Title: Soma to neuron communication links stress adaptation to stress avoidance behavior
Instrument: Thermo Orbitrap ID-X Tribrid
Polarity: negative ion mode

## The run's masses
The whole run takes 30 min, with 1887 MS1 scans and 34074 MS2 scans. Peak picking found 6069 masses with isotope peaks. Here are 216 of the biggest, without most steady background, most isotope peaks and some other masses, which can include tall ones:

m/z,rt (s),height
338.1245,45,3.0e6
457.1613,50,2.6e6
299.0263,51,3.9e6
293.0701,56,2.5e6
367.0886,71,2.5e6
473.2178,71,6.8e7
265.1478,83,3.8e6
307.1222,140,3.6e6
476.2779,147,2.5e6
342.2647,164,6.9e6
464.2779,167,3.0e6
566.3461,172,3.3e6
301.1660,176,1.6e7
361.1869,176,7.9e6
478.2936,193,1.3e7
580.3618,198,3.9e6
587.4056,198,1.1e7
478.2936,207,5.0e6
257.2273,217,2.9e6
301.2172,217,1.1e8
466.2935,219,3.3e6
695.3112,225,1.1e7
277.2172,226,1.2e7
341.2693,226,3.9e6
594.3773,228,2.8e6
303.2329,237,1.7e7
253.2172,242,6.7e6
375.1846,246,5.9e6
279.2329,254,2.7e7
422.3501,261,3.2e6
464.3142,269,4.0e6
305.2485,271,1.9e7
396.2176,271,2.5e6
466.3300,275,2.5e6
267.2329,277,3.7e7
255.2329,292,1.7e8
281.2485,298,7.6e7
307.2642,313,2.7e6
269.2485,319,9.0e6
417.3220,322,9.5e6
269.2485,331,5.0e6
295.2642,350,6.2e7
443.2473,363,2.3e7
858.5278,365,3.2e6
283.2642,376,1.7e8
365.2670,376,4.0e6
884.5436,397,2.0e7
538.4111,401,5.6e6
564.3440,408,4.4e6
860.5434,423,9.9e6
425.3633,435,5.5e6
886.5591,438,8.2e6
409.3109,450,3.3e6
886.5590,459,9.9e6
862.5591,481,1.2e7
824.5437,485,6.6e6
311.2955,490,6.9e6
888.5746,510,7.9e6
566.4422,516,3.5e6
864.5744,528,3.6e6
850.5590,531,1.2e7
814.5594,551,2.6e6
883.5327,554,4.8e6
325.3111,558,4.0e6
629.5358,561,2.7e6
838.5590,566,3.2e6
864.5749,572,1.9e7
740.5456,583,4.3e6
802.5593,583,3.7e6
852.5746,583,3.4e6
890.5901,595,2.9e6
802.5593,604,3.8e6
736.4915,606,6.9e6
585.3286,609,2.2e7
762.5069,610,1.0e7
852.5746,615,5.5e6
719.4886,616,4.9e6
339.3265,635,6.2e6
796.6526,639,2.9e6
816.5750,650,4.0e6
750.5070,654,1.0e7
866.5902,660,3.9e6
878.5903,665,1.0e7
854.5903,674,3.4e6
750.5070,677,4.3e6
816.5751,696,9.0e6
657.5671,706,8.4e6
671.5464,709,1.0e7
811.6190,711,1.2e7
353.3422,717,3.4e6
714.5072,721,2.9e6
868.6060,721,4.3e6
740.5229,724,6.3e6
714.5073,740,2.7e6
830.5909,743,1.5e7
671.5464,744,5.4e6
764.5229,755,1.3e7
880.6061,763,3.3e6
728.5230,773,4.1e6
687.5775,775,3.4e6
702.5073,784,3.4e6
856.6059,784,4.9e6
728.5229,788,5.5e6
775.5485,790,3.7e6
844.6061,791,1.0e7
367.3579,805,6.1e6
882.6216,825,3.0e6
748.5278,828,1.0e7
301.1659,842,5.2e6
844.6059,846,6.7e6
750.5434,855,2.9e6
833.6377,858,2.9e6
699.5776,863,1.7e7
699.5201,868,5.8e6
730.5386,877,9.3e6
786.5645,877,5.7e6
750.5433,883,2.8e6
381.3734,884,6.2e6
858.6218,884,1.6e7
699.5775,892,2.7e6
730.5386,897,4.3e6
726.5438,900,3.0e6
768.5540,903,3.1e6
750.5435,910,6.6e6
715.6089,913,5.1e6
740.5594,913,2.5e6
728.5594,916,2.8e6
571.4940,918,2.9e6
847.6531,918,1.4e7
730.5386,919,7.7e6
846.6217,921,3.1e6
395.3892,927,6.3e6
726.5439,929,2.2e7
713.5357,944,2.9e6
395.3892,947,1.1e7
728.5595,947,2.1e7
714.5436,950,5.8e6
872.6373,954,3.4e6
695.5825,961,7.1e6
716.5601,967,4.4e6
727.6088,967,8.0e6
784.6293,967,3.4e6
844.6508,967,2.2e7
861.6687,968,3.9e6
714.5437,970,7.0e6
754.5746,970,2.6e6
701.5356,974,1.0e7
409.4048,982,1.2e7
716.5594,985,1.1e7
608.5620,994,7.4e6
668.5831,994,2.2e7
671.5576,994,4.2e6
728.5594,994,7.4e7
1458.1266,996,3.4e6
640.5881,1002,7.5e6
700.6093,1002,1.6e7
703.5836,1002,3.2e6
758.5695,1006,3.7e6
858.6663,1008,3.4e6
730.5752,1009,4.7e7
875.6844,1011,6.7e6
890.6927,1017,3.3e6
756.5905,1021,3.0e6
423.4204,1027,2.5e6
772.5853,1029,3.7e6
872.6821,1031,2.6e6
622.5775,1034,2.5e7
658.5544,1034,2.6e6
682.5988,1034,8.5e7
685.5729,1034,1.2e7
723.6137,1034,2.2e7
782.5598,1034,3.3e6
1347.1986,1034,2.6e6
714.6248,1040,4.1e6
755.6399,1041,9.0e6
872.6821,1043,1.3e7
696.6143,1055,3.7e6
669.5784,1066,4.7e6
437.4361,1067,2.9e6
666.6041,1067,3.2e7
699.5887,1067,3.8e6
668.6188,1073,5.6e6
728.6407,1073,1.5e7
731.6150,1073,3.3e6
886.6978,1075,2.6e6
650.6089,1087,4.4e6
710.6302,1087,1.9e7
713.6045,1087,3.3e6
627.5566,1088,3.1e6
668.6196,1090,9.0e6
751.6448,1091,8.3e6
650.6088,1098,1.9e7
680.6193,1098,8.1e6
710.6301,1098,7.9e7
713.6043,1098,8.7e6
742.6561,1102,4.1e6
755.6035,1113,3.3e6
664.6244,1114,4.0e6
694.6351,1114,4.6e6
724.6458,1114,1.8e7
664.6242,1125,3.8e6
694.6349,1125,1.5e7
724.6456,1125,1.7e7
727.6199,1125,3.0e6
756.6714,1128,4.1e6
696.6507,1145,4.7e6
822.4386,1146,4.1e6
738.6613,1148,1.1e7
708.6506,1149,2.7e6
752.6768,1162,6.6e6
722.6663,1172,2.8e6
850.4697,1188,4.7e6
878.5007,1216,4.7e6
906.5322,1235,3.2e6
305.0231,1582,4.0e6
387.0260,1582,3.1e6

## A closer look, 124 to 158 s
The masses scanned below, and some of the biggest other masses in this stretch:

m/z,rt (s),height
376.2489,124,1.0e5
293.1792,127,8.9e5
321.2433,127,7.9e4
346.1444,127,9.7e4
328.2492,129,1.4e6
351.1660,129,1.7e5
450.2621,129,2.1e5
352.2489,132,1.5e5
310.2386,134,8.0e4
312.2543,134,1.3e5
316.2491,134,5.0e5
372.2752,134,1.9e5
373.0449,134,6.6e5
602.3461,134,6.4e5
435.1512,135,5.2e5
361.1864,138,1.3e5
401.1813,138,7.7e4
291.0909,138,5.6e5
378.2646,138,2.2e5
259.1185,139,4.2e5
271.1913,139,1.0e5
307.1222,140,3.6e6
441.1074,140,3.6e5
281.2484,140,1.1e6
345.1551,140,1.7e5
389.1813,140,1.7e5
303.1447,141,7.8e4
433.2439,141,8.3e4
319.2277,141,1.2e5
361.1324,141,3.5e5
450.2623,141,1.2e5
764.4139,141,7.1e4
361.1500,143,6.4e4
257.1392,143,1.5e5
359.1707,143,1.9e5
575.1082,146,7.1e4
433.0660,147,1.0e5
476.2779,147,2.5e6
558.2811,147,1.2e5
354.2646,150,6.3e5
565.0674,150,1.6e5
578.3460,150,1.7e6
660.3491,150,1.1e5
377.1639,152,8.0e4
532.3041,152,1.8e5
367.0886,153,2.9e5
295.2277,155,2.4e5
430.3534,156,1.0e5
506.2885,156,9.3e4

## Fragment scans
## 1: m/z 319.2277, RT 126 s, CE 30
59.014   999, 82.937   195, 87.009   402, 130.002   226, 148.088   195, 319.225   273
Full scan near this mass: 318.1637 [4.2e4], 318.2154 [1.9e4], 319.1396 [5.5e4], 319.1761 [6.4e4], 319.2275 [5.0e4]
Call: Ion C20H31O3-, likely [M-H]- of C20H32O3; structure open.
Assigned peaks:
  59.014 = C2H3O2-
  87.009 = C3H3O3-
  319.225 = C20H31O3- (precursor)

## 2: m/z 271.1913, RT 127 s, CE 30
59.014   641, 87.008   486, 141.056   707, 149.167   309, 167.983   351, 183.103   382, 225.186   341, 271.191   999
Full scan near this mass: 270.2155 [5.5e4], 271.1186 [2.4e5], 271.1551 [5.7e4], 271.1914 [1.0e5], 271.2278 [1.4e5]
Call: The ion is C15H27O4-.
Assigned peaks:
  59.014 = C2H3O2-
  87.008 = C3H3O3- loss of C12H24O
  141.056 = C7H9O3- loss of C8H18O
  183.103 = C10H15O3- loss of C5H12O
  225.186 = C14H25O2- loss of CH2O2
  271.191 = C15H27O4- (precursor)

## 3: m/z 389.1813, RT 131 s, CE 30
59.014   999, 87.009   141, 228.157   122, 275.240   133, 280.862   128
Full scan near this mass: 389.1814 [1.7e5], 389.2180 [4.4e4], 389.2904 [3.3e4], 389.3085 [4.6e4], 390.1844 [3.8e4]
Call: The ion is C18H29O9-.
Assigned peaks:
  59.014 = C2H3O2-
  87.009 = C3H3O3-

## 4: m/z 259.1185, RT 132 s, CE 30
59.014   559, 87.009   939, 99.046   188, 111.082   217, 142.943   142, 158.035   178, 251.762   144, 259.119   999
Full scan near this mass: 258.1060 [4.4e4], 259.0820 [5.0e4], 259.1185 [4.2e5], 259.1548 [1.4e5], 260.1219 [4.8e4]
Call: The ion is C12H19O6-.
Assigned peaks:
  59.014 = C2H3O2-
  87.009 = C3H3O3- loss of C9H16O3
  99.046 = C5H7O2- loss of C7H12O4
  111.082 = C7H11O- loss of C5H8O5
  259.119 = C12H19O6- (precursor)

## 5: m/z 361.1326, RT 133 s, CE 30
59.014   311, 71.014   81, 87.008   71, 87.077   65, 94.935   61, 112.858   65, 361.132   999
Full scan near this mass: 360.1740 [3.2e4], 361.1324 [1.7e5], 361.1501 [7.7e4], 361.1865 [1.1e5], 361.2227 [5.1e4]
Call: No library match. Tentative formulas, best first: C16H25O7S-, score 0.15. The spectrum may be mixed.

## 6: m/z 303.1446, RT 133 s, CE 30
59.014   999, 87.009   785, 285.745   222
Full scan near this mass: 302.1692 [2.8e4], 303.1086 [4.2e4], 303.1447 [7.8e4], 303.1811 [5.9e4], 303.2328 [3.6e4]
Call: The ion is C14H23O7-.
Assigned peaks:
  59.014 = C2H3O2-
  87.009 = C3H3O3-

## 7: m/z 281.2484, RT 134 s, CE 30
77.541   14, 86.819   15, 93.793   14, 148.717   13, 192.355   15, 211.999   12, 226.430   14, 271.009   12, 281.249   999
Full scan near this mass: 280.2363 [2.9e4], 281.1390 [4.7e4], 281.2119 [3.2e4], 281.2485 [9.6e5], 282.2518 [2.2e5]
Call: Ion formula probably C18H33O2-. A better scan would help confirm this.

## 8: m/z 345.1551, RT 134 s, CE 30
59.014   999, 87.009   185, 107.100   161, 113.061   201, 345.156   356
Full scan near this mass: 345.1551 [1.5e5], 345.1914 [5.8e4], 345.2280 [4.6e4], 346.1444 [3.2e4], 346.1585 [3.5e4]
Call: The ion is C16H25O8-.
Assigned peaks:
  59.014 = C2H3O2-
  87.009 = C3H3O3-
  113.061 = C6H9O2-
  345.156 = C16H25O8- (precursor)

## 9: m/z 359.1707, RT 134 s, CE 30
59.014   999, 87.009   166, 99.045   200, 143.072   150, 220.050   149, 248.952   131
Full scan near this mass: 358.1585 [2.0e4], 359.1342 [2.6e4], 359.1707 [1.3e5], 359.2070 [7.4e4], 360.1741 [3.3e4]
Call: The ion is C17H27O8-.
Assigned peaks:
  59.014 = C2H3O2-
  87.009 = C3H3O3-
  99.045 = C5H7O2-
  143.072 = C7H11O3-

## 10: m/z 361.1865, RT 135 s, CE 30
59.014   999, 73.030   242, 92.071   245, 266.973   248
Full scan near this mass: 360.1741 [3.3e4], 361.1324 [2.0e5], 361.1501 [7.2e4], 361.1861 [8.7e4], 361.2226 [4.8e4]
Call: The ion is C17H29O8-.
Assigned peaks:
  59.014 = C2H3O2-
  73.030 = C3H5O2-

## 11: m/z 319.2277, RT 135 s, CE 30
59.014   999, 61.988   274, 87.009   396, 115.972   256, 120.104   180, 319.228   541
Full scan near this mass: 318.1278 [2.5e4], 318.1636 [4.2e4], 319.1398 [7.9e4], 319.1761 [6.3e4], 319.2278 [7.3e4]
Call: The ion is C20H31O3-.
Assigned peaks:
  59.014 = C2H3O2-
  87.009 = C3H3O3-
  319.228 = C20H31O3- (precursor)

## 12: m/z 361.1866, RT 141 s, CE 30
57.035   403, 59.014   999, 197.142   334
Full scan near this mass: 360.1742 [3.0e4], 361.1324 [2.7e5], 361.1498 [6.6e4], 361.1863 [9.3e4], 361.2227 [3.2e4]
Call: The ion is C17H29O8-.
Assigned peaks:
  57.035 = C3H5O-
  59.014 = C2H3O2-

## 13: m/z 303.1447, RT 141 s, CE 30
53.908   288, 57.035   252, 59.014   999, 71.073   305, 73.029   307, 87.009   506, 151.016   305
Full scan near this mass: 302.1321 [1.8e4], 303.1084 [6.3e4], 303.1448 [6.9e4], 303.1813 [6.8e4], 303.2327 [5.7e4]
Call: The ion is C14H23O7-.
Assigned peaks:
  57.035 = C3H5O-
  59.014 = C2H3O2-
  73.029 = C3H5O2-
  87.009 = C3H3O3-

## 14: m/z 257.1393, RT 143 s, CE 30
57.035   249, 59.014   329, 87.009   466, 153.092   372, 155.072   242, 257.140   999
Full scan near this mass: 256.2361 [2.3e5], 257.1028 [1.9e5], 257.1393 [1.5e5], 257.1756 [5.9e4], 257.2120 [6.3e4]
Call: Ion formula probably C13H21O5-. The spectrum may be mixed.
Assigned peaks:
  57.035 = C3H5O-
  59.014 = C2H3O2- loss of C11H18O3
  87.009 = C3H3O3- loss of C10H18O2
  153.092 = C9H13O2- loss of C4H8O3
  257.140 = C13H21O5- (precursor)

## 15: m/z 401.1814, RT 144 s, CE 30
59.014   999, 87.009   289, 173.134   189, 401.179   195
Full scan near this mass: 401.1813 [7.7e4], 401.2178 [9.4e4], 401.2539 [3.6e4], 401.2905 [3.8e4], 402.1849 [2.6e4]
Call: The ion is C19H29O9-.
Assigned peaks:
  59.014 = C2H3O2-
  87.009 = C3H3O3-
  173.134 = C13H17-
  401.179 = C19H29O9- (precursor)

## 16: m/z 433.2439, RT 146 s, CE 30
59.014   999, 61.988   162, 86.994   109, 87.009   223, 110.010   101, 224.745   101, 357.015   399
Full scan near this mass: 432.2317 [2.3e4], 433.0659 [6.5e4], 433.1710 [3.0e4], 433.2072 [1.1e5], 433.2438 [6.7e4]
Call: The ion is C21H37O9-. Another ion of the same compound would help confirm this.
Assigned peaks:
  59.014 = C2H3O2-
  87.009 = C3H3O3-

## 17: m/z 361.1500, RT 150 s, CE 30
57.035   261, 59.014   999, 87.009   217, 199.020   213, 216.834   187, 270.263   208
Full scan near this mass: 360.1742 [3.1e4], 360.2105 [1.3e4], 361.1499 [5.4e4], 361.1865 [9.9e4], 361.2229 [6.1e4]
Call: The ion is C16H25O9-.
Assigned peaks:
  57.035 = C3H5O-
  59.014 = C2H3O2-
  87.009 = C3H3O3-

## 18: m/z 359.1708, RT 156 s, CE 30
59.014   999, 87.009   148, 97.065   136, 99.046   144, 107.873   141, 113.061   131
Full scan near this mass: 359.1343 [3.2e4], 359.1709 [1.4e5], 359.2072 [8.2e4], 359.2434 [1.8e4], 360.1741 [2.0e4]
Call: The ion is C17H27O8-.
Assigned peaks:
  59.014 = C2H3O2-
  87.009 = C3H3O3-
  97.065 = C6H9O-
  99.046 = C5H7O2-
  113.061 = C6H9O2-

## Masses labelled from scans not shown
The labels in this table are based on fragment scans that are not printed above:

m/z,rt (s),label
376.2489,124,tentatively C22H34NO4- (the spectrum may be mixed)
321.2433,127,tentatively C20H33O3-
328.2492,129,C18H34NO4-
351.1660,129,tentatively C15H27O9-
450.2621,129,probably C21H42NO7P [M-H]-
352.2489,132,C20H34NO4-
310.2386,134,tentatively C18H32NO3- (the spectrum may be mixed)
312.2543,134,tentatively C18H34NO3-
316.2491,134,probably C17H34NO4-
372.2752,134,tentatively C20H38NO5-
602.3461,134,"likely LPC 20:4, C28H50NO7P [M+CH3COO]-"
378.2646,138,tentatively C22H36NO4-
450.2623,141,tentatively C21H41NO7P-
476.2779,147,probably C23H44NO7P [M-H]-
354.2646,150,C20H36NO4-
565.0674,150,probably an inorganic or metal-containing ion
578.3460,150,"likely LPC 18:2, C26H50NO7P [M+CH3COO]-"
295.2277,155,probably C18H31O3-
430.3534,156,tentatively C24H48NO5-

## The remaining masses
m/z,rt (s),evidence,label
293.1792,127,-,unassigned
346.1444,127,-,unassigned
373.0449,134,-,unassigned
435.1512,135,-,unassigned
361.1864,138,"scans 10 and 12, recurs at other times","C17H29O8- (perhaps background, or a peak's tail)"
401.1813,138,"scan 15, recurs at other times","C19H29O9- (perhaps background, or a peak's tail)"
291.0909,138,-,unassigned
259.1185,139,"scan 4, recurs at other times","C12H19O6- (perhaps background, or a peak's tail)"
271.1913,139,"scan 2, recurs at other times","C15H27O4- (perhaps background, or a peak's tail)"
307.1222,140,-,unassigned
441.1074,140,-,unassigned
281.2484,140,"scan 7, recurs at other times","tentatively C18H33O2- (perhaps background, or a peak's tail)"
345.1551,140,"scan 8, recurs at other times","C16H25O8- (perhaps background, or a peak's tail)"
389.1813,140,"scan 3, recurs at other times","C18H29O9- (perhaps background, or a peak's tail)"
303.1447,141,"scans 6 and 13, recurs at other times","C14H23O7- (perhaps background, or a peak's tail)"
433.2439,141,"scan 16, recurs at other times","probably C21H37O9- (perhaps background, or a peak's tail)"
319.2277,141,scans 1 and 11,probably C20H32O3 [M-H]-
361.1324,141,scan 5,unassigned
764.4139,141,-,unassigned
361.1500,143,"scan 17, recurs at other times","C16H25O9- (perhaps background, or a peak's tail)"
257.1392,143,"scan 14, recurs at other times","tentatively C13H21O5- (the spectrum may be mixed) (perhaps background, or a peak's tail)"
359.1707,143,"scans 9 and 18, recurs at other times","C17H27O8- (perhaps background, or a peak's tail)"
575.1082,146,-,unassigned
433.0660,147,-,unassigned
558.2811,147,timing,probably [M-H+CH3COONa]- of the molecule that gives 476.2779 (C23H44NO7P)
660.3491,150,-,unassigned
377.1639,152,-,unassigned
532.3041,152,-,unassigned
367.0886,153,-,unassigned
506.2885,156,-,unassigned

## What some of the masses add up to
- At 147 s, 2 masses probably come from one molecule, C23H44NO7P: 476.2779 [M-H]- and 558.2811 [M-H+CH3COONa]-.